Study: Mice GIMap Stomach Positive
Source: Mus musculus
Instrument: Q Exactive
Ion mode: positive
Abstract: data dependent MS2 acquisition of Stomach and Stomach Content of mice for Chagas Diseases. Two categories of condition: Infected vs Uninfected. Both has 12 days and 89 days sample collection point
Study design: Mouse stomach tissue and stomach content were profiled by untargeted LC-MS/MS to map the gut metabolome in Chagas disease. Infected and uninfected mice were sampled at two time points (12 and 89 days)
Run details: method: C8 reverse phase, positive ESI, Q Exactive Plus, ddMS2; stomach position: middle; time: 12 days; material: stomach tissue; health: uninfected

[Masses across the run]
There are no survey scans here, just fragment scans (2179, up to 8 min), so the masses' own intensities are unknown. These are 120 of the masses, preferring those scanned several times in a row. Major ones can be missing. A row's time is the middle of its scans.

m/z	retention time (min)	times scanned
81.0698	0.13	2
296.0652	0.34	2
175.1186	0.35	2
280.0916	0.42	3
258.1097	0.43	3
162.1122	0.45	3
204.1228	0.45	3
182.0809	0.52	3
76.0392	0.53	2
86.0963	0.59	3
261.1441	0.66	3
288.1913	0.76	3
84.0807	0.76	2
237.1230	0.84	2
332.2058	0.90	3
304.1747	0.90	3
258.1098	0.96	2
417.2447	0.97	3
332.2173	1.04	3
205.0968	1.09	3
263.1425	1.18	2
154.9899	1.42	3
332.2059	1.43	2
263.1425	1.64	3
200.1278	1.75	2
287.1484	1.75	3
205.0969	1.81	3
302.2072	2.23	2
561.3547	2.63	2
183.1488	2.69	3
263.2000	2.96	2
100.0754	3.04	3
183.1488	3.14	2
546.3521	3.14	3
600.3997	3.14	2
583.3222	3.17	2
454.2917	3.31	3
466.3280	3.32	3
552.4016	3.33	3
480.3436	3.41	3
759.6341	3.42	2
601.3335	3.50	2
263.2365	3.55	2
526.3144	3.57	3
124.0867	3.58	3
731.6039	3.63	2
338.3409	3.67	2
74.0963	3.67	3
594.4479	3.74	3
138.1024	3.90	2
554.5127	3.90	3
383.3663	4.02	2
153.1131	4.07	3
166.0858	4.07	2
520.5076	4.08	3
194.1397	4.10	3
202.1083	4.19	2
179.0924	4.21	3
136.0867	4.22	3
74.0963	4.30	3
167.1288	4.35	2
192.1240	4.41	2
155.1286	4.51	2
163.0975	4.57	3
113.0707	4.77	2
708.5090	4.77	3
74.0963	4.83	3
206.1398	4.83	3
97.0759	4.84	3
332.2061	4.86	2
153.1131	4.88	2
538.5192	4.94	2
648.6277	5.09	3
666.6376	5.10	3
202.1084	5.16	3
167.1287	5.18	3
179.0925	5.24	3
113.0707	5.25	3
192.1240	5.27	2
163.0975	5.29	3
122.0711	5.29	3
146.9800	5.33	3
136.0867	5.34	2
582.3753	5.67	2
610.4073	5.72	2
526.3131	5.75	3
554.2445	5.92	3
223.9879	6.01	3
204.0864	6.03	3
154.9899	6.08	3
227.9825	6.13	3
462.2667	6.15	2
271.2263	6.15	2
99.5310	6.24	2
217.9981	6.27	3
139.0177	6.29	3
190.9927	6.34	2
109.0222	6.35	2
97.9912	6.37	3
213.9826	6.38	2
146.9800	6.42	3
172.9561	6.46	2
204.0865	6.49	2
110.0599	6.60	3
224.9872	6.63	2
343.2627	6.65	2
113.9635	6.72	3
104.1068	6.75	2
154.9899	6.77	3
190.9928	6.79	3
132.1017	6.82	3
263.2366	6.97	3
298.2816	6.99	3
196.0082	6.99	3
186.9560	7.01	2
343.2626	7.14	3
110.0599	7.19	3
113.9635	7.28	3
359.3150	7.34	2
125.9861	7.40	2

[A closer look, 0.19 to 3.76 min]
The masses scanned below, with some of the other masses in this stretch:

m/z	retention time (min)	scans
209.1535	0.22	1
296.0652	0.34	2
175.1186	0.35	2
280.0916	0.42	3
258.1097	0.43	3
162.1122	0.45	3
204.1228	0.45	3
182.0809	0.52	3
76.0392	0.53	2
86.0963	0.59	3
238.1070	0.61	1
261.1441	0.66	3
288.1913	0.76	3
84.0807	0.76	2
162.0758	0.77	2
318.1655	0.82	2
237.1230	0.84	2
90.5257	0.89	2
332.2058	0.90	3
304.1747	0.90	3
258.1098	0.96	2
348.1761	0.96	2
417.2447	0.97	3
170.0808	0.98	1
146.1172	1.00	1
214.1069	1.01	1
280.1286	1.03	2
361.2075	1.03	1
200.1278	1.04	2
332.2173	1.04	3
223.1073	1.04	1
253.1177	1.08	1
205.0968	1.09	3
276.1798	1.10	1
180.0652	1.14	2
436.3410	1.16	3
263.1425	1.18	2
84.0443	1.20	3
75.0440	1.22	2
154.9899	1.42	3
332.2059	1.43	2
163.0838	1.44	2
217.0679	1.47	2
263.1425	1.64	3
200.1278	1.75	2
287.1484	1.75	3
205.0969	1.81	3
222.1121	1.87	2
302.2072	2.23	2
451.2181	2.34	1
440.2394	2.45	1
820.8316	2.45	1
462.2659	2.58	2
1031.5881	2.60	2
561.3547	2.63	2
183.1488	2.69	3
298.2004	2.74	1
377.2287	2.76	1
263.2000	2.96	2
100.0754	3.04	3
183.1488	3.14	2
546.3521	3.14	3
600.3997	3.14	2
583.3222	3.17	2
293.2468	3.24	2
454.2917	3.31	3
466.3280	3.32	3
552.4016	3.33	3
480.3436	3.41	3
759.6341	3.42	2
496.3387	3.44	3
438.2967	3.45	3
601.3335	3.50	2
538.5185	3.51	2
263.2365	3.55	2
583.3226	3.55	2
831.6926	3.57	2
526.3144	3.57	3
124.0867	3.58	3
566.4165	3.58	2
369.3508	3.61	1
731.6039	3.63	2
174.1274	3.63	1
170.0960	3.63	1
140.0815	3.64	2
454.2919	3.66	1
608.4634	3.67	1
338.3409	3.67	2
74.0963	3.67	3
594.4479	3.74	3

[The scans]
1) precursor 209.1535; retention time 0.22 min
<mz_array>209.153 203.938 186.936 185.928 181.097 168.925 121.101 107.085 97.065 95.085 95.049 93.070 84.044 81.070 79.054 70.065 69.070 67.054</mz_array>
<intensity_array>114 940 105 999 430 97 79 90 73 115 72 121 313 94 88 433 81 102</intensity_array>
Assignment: Fragments with one fitting formula: 121.101 C9H13+, 107.085 C8H11+, 97.065 C6H9O+, 95.085 C7H11+, 95.049 C6H7O+, 93.070 C7H9+, 81.070 C6H9+, 79.054 C6H7+, 69.070 C5H9+, 67.054 C5H7+.

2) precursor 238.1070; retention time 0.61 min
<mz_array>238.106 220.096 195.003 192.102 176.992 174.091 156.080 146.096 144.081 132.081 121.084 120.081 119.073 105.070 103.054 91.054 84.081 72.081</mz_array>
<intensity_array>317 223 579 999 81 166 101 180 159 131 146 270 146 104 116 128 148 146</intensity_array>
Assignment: C12H16NO4+; most likely C12H15NO4 as [M+H]+. No structure assigned. (p = 0.88).
Chance of each structure for C12H15NO4 [M+H]+: O=CC(CO)NC(Cc1ccccc1)C(=O)O (in silico) 0.12 | other 0.88
Assigned peaks: m/z 72.081 C4H10N+ | m/z 84.081 C5H10N+ | m/z 91.054 C7H7+ | m/z 103.054 C8H7+ | m/z 105.070 C8H9+ | m/z 119.073 C8H9N+• | m/z 120.081 C8H10N+ | m/z 132.081 C9H10N+ | m/z 144.081 C10H10N+ loss of C2H6O4 | m/z 146.096 C10H12N+ loss of C2H4O4 | m/z 156.080 C11H10N+ | m/z 174.091 C11H12NO+ loss of CH2O2 + H2O | m/z 192.102 C11H14NO2+ loss of CH2O2 | m/z 220.096 C12H14NO3+ loss of H2O | m/z 238.106 C12H16NO4+ precursor

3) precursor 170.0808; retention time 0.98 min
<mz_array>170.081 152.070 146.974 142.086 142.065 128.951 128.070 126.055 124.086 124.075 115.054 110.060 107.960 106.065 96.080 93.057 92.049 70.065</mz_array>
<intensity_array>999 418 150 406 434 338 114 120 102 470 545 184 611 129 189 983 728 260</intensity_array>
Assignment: Composition C8H12NO3+; not identified further. (p = 0.93).
Assigned peaks: m/z 70.065 C4H8N+ | m/z 92.049 C6H6N+ loss of C2H6O3 | m/z 93.057 C6H7N+• | m/z 96.080 C6H10N+ loss of C2H2O3 | m/z 106.065 C7H8N+ loss of CH2O2 + H2O | m/z 110.060 C6H8NO+ loss of C2H4O2 | m/z 124.075 C7H10NO+ loss of CH2O2 | m/z 126.055 C6H8NO2+ loss of C2H4O | m/z 128.070 C6H10NO2+ loss of C2H2O | m/z 142.086 C7H12NO2+ loss of CO | m/z 152.070 C8H10NO2+ loss of H2O | m/z 170.081 C8H12NO3+ precursor

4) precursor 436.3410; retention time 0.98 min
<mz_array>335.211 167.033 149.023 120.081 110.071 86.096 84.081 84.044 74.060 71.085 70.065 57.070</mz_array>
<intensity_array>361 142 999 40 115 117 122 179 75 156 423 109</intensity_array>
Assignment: Composition C26H46NO4+; not identified further. (p = 0.99).
Assigned peaks: m/z 57.070 C4H9+ | m/z 71.085 C5H11+ | m/z 149.023 C8H5O3+ | m/z 167.033 C8H7O4+

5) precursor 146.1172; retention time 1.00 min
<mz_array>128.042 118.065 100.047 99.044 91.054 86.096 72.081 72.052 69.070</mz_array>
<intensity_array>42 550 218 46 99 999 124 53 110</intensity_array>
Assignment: Composition C7H16NO2+; not identified further. (p = 1.00).
Assigned peaks: m/z 69.070 C5H9+ loss of C2H7NO2 | m/z 72.081 C4H10N+ loss of C3H6O2 | m/z 86.096 C5H12N+ loss of C2H4O2

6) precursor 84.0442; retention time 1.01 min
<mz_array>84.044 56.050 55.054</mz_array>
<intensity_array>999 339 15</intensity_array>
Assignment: Composition C4H6NO+; not identified further. Possibly formed in the source. (p = 0.99).
Assigned peaks: m/z 56.050 C3H6N+ loss of CO | m/z 84.044 C4H6NO+ precursor

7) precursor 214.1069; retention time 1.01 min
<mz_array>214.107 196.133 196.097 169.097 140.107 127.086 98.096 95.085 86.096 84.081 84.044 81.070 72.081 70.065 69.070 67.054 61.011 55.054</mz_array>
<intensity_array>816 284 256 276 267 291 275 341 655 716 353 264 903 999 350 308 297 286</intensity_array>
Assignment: Composition C10H16NO4+; not identified further. (p = 0.99).
Assigned peaks: m/z 55.054 C4H7+ | m/z 67.054 C5H7+ | m/z 69.070 C5H9+ | m/z 70.065 C4H8N+ | m/z 72.081 C4H10N+ | m/z 81.070 C6H9+ | m/z 84.044 C4H6NO+ | m/z 84.081 C5H10N+ | m/z 86.096 C5H12N+ | m/z 95.085 C7H11+ | m/z 98.096 C6H12N+ | m/z 140.107 C8H14NO+ loss of C2H2O3 | m/z 196.097 C10H14NO3+ loss of H2O | m/z 214.107 C10H16NO4+ precursor

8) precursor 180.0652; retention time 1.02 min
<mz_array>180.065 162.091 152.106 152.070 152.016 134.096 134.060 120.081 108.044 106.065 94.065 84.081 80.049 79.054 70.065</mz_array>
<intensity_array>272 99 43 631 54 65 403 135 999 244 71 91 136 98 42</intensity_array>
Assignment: Composition C9H10NO3+; not identified further. (p = 1.00).
Chance of each structure: alapyridaine, CC(C(=O)[O-])[n+]1cc(O)ccc1CO as [M+H-H2O]+ 0.04 | 2-[2-formyl-5-(hydroxymethyl)pyrrol-1-yl]propanoic acid, CC(C(=O)O)n1c(C=O)ccc1CO as [M+H-H2O]+ (in silico) 0.04 | CC1C(=O)OCc2ccc(C=O)n21 as [M+H]+ 0.03 | other 0.89
Assigned peaks: m/z 79.054 C6H7+ | m/z 80.049 C5H6N+ | m/z 94.065 C6H8N+ loss of C3H2O3 | m/z 106.065 C7H8N+ loss of C2H2O3 | m/z 108.044 C6H6NO+ loss of C3H4O2 | m/z 134.060 C8H8NO+ loss of CH2O2 | m/z 152.070 C8H10NO2+ loss of CO | m/z 180.065 C9H10NO3+ precursor

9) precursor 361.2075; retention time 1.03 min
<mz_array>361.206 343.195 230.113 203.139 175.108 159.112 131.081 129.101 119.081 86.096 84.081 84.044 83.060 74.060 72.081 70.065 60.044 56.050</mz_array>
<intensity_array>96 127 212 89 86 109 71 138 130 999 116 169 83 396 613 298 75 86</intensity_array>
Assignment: C15H29N4O6+; most likely C15H28N4O6 as [M+H]+. No structure assigned. (p = 0.97).
Assigned peaks: m/z 56.050 C3H6N+ | m/z 60.044 C2H6NO+ | m/z 70.065 C4H8N+ | m/z 72.081 C4H10N+ | m/z 74.060 C3H8NO+ | m/z 83.060 C4H7N2+ | m/z 84.044 C4H6NO+ | m/z 84.081 C5H10N+ | m/z 86.096 C5H12N+ | m/z 119.081 C4H11N2O2+ | m/z 129.101 C6H13N2O+ | m/z 131.081 C5H11N2O2+ | m/z 159.112 C7H15N2O2+ | m/z 175.108 C7H15N2O3+ | m/z 203.139 C9H19N2O3+ | m/z 230.113 C9H16N3O4+ | m/z 361.206 C15H29N4O6+ precursor

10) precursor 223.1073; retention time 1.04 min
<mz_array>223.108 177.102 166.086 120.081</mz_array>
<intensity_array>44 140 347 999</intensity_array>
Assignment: Glycyl-L-phenylalanine, C11H14N2O3, [M+H]+, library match (level 2). SMILES NCC(=O)NC(Cc1ccccc1)C(=O)O.
Assigned peaks: m/z 120.081 C8H10N+ phenylalanine immonium | m/z 166.086 C9H12NO2+ (*NC(Cc1ccccc1)C(=O)O) | m/z 177.102 C10H13N2O+ loss of CH2O2 | m/z 223.108 C11H15N2O3+ precursor

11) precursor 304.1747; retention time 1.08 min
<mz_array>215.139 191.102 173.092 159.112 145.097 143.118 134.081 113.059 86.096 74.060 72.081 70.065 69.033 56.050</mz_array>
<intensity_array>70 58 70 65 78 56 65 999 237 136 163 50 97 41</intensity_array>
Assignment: Composition C14H26NO6+; not identified further. (p = 0.98).
Assigned peaks: m/z 69.033 C4H5O+ | m/z 113.059 C6H9O2+

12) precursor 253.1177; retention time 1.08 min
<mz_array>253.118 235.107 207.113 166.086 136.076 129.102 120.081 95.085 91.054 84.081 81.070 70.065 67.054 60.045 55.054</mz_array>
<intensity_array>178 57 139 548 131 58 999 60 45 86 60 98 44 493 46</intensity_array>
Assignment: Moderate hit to Ser-phe, NC(CO)C(=O)NC(Cc1ccccc1)C(=O)O; C12H16N2O4 as [M+H]+. The formula is firmer than the structure.
Assigned peaks: m/z 60.045 C2H6NO+ | m/z 70.065 C4H8N+ | m/z 81.070 C6H9+ | m/z 84.081 C5H10N+ | m/z 95.085 C7H11+ | m/z 120.081 C8H10N+ | m/z 129.102 C6H13N2O+ | m/z 136.076 C8H10NO+ | m/z 166.086 C9H12NO2+ loss of C3H5NO2 | m/z 207.113 C11H15N2O2+ loss of CH2O2 | m/z 235.107 C12H15N2O3+ loss of H2O | m/z 253.118 C12H17N2O4+ precursor

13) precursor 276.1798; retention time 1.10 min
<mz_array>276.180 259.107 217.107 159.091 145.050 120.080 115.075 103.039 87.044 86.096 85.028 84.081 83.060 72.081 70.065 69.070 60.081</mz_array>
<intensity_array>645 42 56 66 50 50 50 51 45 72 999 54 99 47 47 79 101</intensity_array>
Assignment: acylcarnitine; CAR 6:0;O; C13H25NO5; [M+H]+. Only the carbons, unsaturation and extra oxygens of the chain are known.
Assigned peaks: m/z 60.081 C3H10N+ | m/z 69.070 C5H9+ | m/z 70.065 C4H8N+ | m/z 72.081 C4H10N+ | m/z 84.081 C5H10N+ | m/z 85.028 C4H5O2+ | m/z 86.096 C5H12N+ | m/z 87.044 C4H7O2+ | m/z 103.039 C4H7O3+ | m/z 115.075 C6H11O2+ | m/z 120.080 C8H10N+ | m/z 145.050 C6H9O4+ | m/z 217.107 C10H17O5+ loss of C3H9N | m/z 276.180 C13H26NO5+ precursor

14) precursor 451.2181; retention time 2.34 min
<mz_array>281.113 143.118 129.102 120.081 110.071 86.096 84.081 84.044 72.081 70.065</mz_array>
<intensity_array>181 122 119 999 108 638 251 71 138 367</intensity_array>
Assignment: Tentative composition C21H31N4O7+. (p = 0.69).
Assigned peaks: m/z 70.065 C4H8N+ | m/z 72.081 C4H10N+ | m/z 84.044 C4H6NO+ | m/z 84.081 C5H10N+ | m/z 86.096 C5H12N+ | m/z 110.071 C5H8N3+ | m/z 120.081 C8H10N+ | m/z 129.102 C6H13N2O+ | m/z 143.118 C7H15N2O+ | m/z 281.113 C13H17N2O5+

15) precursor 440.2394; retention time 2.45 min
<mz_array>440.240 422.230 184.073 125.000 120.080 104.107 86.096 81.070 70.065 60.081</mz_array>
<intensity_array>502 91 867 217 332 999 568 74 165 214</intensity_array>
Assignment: Tentatively the lipid PC 11:0 (C19H38NO8P, [M+H]+). (p = 0.93).
Assigned peaks: m/z 60.081 C3H10N+ | m/z 70.065 C4H8N+ | m/z 81.070 C6H9+ | m/z 86.096 C5H12N+ | m/z 104.107 C5H14NO+ | m/z 120.080 C8H10N+ | m/z 125.000 C2H6O4P+ | m/z 184.073 C5H15NO4P+ | m/z 422.230 C19H37NO7P+ loss of H2O | m/z 440.240 C19H39NO8P+ precursor

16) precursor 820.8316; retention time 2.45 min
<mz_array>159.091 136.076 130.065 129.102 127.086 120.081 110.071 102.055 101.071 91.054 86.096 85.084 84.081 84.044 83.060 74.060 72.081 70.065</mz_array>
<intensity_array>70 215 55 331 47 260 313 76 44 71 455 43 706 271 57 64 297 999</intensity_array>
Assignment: Fragments with one fitting formula: 159.091 C10H11N2+, 136.076 C8H10NO+, 130.065 C9H8N+, 129.102 C6H13N2O+, 120.081 C8H10N+, 110.071 C5H8N3+, 102.055 C4H8NO2+, 91.054 C7H7+, 86.096 C5H12N+, 84.081 C5H10N+, 84.044 C4H6NO+, 83.060 C4H7N2+, 74.060 C3H8NO+, 72.081 C4H10N+, 70.065 C4H8N+. Commonly read as 136.076 (tyrosine immonium), 120.081 (phenylalanine immonium), 110.071 (histidine immonium), though other structures fit.

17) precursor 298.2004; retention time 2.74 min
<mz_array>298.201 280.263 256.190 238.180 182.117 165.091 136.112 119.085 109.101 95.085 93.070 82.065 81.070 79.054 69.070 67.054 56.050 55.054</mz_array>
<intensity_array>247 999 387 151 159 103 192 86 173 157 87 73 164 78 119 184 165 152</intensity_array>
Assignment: Composition C16H28NO4+; not identified further. This scan alone may not settle the call. (p = 0.95).
Assigned peaks: m/z 55.054 C4H7+ | m/z 56.050 C3H6N+ | m/z 67.054 C5H7+ | m/z 69.070 C5H9+ | m/z 79.054 C6H7+ | m/z 81.070 C6H9+ | m/z 82.065 C5H8N+ | m/z 93.070 C7H9+ | m/z 95.085 C7H11+ | m/z 109.101 C8H13+ | m/z 119.085 C9H11+ | m/z 136.112 C9H14N+ | m/z 165.091 C10H13O2+ | m/z 182.117 C10H16NO2+ | m/z 238.180 C14H24NO2+ loss of C2H4O2 | m/z 256.190 C14H26NO3+ loss of C2H2O | m/z 298.201 C16H28NO4+ precursor

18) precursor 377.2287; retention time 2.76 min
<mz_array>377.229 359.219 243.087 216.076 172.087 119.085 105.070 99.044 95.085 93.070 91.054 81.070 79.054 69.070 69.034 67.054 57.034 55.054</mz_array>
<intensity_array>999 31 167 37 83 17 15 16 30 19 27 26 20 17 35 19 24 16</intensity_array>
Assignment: Losses from the precursor: H2O to 359.219. Candidate ion formulas, none certain: C18H29N6O3+ 0.79. The first would be C18H28N6O3 as [M+H]+. Assuming C18H29N6O3+: assigned ions: 359.219 C18H27N6O2+, 216.076 C11H10N3O2+, 172.087 C10H10N3+, 119.085 C9H11+, 105.070 C8H9+, 99.044 C5H7O2+, 95.085 C7H11+, 93.070 C7H9+, 91.054 C7H7+, 81.070 C6H9+, 79.054 C6H7+, 69.070 C5H9+, 69.034 C4H5O+, 67.054 C5H7+, 57.034 C3H5O+, 55.054 C4H7+.

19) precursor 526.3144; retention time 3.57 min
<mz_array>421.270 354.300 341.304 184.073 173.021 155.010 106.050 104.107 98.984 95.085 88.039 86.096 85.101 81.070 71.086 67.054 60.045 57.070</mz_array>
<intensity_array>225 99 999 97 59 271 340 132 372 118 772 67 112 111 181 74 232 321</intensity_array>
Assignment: Lipid LPS 18:0 (C24H48NO9P, [M+H]+); chains and positions are not fixed. (p = 0.94).
Assigned peaks: m/z 57.070 C4H9+ | m/z 60.045 C2H6NO+ | m/z 67.054 C5H7+ | m/z 71.086 C5H11+ | m/z 81.070 C6H9+ | m/z 85.101 C6H13+ | m/z 86.096 C5H12N+ | m/z 88.039 C3H6NO2+ | m/z 95.085 C7H11+ | m/z 98.984 H4O4P+ | m/z 104.107 C5H14NO+ | m/z 106.050 C3H8NO3+ | m/z 155.010 C3H8O5P+ | m/z 173.021 C3H10O6P+ | m/z 184.073 C5H15NO4P+ | m/z 341.304 C21H41O3+ | m/z 354.300 C21H40NO3+ | m/z 421.270 C21H42O6P+

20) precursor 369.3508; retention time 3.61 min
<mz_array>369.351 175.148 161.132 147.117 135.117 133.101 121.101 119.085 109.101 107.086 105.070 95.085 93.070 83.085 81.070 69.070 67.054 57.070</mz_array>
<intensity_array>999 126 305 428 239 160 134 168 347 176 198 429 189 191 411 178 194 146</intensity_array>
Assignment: Composition C27H45+; not identified further. (p = 1.00). Class: Steroids and steroid derivatives.
Assigned peaks: m/z 57.070 C4H9+ | m/z 67.054 C5H7+ | m/z 69.070 C5H9+ | m/z 81.070 C6H9+ | m/z 83.085 C6H11+ | m/z 93.070 C7H9+ | m/z 95.085 C7H11+ | m/z 105.070 C8H9+ | m/z 107.086 C8H11+ | m/z 109.101 C8H13+ | m/z 119.085 C9H11+ | m/z 121.101 C9H13+ | m/z 133.101 C10H13+ | m/z 135.117 C10H15+ | m/z 147.117 C11H15+ | m/z 161.132 C12H17+ | m/z 175.148 C13H19+ | m/z 369.351 C27H45+ precursor

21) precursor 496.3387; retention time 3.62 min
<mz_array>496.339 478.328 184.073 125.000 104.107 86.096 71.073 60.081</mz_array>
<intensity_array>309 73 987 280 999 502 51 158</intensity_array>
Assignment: Fragments are those of a lysophosphatidylcholine. Mass fits LPC 16:0, C24H50NO7P, as [M+H]+. Branching and the place of the chain on the backbone are not determined.
Assigned peaks: m/z 60.081 C3H10N+ | m/z 86.096 C5H12N+ | m/z 104.107 C5H14NO+ | m/z 125.000 C2H6O4P+ | m/z 184.073 C5H15NO4P+ | m/z 478.328 C24H49NO6P+ loss of H2O | m/z 496.339 C24H51NO7P+ precursor

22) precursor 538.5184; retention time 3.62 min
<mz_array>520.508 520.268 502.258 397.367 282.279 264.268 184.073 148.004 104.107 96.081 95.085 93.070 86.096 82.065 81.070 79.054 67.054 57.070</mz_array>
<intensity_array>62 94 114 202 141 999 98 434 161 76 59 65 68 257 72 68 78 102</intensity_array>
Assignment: Fragments are those of a ceramide. Mass fits Cer 18:1;O2/16:0, C34H67NO3, as [M+H]+.
Assigned peaks: m/z 57.070 C4H9+ | m/z 67.054 C5H7+ | m/z 79.054 C6H7+ | m/z 81.070 C6H9+ | m/z 82.065 C5H8N+ | m/z 93.070 C7H9+ | m/z 95.085 C7H11+ | m/z 96.081 C6H10N+ | m/z 264.268 C18H34N+ | m/z 282.279 C18H36NO+ | m/z 397.367 C25H49O3+ | m/z 520.508 C34H66NO2+ loss of H2O

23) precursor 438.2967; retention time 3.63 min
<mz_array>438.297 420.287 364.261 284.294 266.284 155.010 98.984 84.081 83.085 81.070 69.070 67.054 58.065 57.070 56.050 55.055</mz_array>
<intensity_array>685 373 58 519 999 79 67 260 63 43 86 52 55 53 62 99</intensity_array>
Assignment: Level 3: C21H44NO6P | [M+H]+ | LPE O-16:1 or isomer.
Assigned peaks: m/z 81.070 C6H9+ | m/z 83.085 C6H11+ | m/z 84.081 C5H10N+ | m/z 98.984 H4O4P+ | m/z 155.010 C3H8O5P+ | m/z 266.284 C18H36N+ | m/z 284.294 C18H38NO+ | m/z 364.261 C18H39NO4P+ loss of C3H6O2 | m/z 420.287 C21H43NO5P+ loss of H2O | m/z 438.297 C21H45NO6P+ precursor

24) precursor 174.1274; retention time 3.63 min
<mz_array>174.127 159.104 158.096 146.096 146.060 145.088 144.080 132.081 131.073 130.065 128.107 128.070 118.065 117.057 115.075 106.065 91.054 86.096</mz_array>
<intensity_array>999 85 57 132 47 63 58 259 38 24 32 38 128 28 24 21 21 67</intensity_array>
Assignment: Composition C12H16N+; not identified further. (p = 1.00).
Chance of each structure: 2,2,4-Trimethyl-1,2-dihydroquinoline, CC1=CC(C)(C)Nc2ccccc21 as [M+H]+ 0.48 | CC1(C)CC(C)(O)c2ccccc2N1 as [M+H-H2O]+ (in silico) 0.03 | other 0.49
Assigned peaks: m/z 86.096 C5H12N+ loss of C7H4 | m/z 91.054 C7H7+ loss of C5H9N | m/z 106.065 C7H8N+ loss of C5H8 | m/z 117.057 C8H7N+• | m/z 118.065 C8H8N+ loss of C4H8 | m/z 130.065 C9H8N+ loss of C3H8 | m/z 131.073 C9H9N+• | m/z 132.081 C9H10N+ loss of C3H6 | m/z 144.080 C10H10N+ loss of C2H6 | m/z 145.088 C10H11N+• | m/z 146.096 C10H12N+ loss of C2H4 | m/z 158.096 C11H12N+ loss of CH4 | m/z 159.104 C11H13N+• | m/z 174.127 C12H16N+ precursor

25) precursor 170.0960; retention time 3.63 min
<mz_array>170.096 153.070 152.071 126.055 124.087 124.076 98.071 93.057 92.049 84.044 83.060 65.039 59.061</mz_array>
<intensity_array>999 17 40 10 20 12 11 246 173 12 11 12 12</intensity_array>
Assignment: Composition C12H12N+; not identified further. (p = 1.00). Class: Benzene and substituted derivatives.
Assigned peaks: m/z 65.039 C5H5+ | m/z 92.049 C6H6N+ loss of C6H6 | m/z 93.057 C6H7N+• | m/z 153.070 C12H9+ loss of NH3 | m/z 170.096 C12H12N+ precursor

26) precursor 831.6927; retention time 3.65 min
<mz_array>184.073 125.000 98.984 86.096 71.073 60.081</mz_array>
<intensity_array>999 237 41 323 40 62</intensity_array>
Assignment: Composition C47H96N2O7P+; not identified further. This ion alone may not settle the call. (p = 0.98).
Assigned peaks: m/z 60.081 C3H10N+ | m/z 86.096 C5H12N+ | m/z 98.984 H4O4P+ | m/z 125.000 C2H6O4P+ | m/z 184.073 C5H15NO4P+

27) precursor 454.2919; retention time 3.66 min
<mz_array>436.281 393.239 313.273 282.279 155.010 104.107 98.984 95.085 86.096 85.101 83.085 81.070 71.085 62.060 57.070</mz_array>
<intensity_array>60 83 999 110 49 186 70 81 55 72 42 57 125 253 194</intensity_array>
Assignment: [M+H]+ of LPE 16:0, C21H44NO7P (rule-based lipid annotation).
Assigned peaks: m/z 57.070 C4H9+ | m/z 62.060 C2H8NO+ | m/z 71.085 C5H11+ | m/z 81.070 C6H9+ | m/z 83.085 C6H11+ | m/z 85.101 C6H13+ | m/z 95.085 C7H11+ | m/z 98.984 H4O4P+ | m/z 155.010 C3H8O5P+ | m/z 282.279 C18H36NO+ | m/z 313.273 C19H37O3+ | m/z 393.239 C19H38O6P+ loss of C2H7NO | m/z 436.281 C21H43NO6P+ loss of H2O

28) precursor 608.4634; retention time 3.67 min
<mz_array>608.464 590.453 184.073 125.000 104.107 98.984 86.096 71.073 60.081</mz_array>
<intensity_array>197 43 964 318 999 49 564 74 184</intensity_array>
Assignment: Fragments are those of a lysophosphatidylcholine. Mass fits LPC 24:0, C32H66NO7P, as [M+H]+. Branching and the place of the chain on the backbone are not determined.
Assigned peaks: m/z 60.081 C3H10N+ | m/z 86.096 C5H12N+ | m/z 98.984 H4O4P+ | m/z 104.107 C5H14NO+ | m/z 125.000 C2H6O4P+ | m/z 184.073 C5H15NO4P+ | m/z 590.453 C32H65NO6P+ loss of H2O | m/z 608.464 C32H67NO7P+ precursor

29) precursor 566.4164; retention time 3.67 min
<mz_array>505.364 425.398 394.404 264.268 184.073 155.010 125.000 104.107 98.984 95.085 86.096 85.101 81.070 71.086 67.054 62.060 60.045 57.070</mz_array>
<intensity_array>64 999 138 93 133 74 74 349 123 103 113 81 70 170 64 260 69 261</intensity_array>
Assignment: Composition C29H61NO7P+; not identified further. (p = 0.99).
Assigned peaks: m/z 57.070 C4H9+ | m/z 60.045 C2H6NO+ | m/z 62.060 C2H8NO+ | m/z 67.054 C5H7+ | m/z 71.086 C5H11+ | m/z 81.070 C6H9+ | m/z 85.101 C6H13+ | m/z 86.096 C5H12N+ | m/z 95.085 C7H11+ | m/z 98.984 H4O4P+ | m/z 104.107 C5H14NO+ | m/z 125.000 C2H6O4P+ | m/z 155.010 C3H8O5P+ | m/z 184.073 C5H15NO4P+ | m/z 264.268 C18H34N+ | m/z 394.404 C26H52NO+ | m/z 425.398 C27H53O3+ | m/z 505.364 C27H54O6P+ loss of C2H7NO

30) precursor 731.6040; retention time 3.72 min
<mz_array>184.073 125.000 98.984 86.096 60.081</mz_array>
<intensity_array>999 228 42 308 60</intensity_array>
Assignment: sphingomyelin; SM 36:1;O2; C41H83N2O6P; [M+H]+. Only the total of carbons and double bonds is known.
Assigned peaks: m/z 60.081 C3H10N+ | m/z 86.096 C5H12N+ | m/z 98.984 H4O4P+ | m/z 125.000 C2H6O4P+ | m/z 184.073 C5H15NO4P+

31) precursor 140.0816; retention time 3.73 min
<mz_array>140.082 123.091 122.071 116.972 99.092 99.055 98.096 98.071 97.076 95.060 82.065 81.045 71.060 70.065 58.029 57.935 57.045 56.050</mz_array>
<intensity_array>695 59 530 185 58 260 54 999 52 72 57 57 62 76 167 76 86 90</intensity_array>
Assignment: C6H10N3O+; most likely C6H9N3O as [M+H]+. No structure assigned. (p = 0.85).
Assigned peaks: m/z 56.050 C3H6N+ loss of C3H4N2O | m/z 57.045 C2H5N2+ loss of C4H5NO | m/z 58.029 C2H4NO+ loss of C4H6N2 | m/z 70.065 C4H8N+ loss of C2H2N2O | m/z 71.060 C3H7N2+ loss of C3H3NO | m/z 81.045 C4H5N2+ loss of C2H5NO | m/z 82.065 C5H8N+ loss of CH2N2O | m/z 95.060 C5H7N2+ loss of CH3NO | m/z 97.076 C5H9N2+ loss of HNCO | m/z 98.071 C4H8N3+ loss of C2H2O | m/z 99.055 C4H7N2O+ loss of C2H3N | m/z 122.071 C6H8N3+ loss of H2O | m/z 140.082 C6H10N3O+ precursor

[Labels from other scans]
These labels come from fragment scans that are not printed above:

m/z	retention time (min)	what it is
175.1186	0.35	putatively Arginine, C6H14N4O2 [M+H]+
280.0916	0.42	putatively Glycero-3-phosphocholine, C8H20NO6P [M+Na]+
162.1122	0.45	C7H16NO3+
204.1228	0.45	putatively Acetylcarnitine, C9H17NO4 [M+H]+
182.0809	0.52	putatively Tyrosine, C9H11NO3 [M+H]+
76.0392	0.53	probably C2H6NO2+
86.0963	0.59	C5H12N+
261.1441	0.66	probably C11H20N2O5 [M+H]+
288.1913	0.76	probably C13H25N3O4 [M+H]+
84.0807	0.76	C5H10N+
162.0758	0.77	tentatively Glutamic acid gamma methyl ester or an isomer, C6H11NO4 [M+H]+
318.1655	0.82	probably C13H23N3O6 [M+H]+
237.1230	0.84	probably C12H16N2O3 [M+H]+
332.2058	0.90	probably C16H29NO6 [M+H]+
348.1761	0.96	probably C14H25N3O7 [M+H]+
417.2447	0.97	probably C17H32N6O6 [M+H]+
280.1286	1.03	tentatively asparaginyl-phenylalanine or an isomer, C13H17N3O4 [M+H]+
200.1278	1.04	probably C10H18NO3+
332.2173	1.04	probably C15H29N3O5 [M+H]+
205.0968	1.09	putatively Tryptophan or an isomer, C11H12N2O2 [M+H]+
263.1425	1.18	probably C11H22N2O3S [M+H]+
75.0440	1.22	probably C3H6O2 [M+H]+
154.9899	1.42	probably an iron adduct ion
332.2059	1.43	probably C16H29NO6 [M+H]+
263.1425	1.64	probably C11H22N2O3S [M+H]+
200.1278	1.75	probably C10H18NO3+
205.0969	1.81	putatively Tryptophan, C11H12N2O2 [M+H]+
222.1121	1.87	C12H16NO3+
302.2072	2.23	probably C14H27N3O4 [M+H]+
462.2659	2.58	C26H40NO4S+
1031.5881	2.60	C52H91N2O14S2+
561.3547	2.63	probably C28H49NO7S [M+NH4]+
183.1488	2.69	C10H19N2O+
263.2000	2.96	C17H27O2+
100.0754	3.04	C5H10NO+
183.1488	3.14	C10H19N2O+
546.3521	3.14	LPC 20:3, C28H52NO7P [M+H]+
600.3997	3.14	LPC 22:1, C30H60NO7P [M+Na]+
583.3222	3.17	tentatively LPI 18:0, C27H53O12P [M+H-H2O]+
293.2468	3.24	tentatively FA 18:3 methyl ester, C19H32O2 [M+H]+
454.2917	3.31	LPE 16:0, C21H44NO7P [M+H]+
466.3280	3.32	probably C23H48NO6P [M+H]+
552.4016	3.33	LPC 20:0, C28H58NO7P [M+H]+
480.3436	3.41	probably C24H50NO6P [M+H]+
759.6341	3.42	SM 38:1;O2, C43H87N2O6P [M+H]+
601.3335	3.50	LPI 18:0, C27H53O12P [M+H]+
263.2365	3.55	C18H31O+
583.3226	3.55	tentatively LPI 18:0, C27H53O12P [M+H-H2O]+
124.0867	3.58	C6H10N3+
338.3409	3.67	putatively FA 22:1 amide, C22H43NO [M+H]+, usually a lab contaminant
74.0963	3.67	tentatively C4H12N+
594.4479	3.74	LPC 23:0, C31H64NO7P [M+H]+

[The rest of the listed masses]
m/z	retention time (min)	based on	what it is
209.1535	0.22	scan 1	unknown
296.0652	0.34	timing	probably [M+K]+ of the molecule that gives 280.0916 (putatively Glycero-3-phosphocholine)
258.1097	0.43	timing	probably [M+H]+ of the molecule that gives 280.0916 (putatively Glycero-3-phosphocholine)
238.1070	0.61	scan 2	probably C12H15NO4 [M+H]+
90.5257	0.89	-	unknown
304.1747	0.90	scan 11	C14H26NO6+
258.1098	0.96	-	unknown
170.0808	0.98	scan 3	C8H12NO3+
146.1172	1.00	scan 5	C7H16NO2+
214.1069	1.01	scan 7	C10H16NO4+
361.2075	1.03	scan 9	probably C15H28N4O6 [M+H]+
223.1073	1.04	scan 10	putatively Glycyl-L-phenylalanine, C11H14N2O3 [M+H]+
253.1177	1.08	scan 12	tentatively Ser-phe or an isomer, C12H16N2O4 [M+H]+
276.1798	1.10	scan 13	CAR 6:0;O, C13H25NO5 [M+H]+
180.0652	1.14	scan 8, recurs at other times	C9H10NO3+ (perhaps background, or a peak's tail)
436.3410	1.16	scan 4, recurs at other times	C26H46NO4+ (perhaps background, or a peak's tail)
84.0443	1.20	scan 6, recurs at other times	C4H6NO+ (perhaps background, or a peak's tail)
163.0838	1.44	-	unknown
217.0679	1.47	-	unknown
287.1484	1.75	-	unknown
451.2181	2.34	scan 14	tentatively C21H31N4O7+
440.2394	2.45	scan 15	tentatively PC 11:0, C19H38NO8P [M+H]+
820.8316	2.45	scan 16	unknown
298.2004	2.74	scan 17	probably C16H28NO4+
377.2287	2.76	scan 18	unknown
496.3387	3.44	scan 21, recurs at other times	LPC 16:0, C24H50NO7P [M+H]+ (perhaps background, or a peak's tail)
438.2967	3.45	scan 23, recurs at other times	tentatively LPE O-16:1 or an isomer, C21H44NO6P [M+H]+ (perhaps background, or a peak's tail)
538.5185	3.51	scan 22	Cer 18:1;O2/16:0, C34H67NO3 [M+H]+
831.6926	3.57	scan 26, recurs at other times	probably C47H96N2O7P+ (perhaps background, or a peak's tail)
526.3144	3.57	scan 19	LPS 18:0, C24H48NO9P [M+H]+
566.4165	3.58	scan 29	C29H61NO7P+
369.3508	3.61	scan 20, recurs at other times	C27H45+ (perhaps background, or a peak's tail)
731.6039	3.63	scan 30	SM 36:1;O2, C41H83N2O6P [M+H]+
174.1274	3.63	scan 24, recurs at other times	C12H16N+ (perhaps background, or a peak's tail)
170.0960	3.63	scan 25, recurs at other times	C12H12N+ (perhaps background, or a peak's tail)
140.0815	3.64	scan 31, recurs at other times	probably C6H9N3O [M+H]+ (perhaps background, or a peak's tail)
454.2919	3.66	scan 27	LPE 16:0, C21H44NO7P [M+H]+
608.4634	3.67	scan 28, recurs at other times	LPC 24:0, C32H66NO7P [M+H]+ (perhaps background, or a peak's tail)

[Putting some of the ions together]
- At 0.42 min, 3 masses probably come from one molecule, putatively Glycero-3-phosphocholine (C8H20NO6P): 280.0916 [M+Na]+, 258.1097 [M+H]+ and 296.0652 [M+K]+.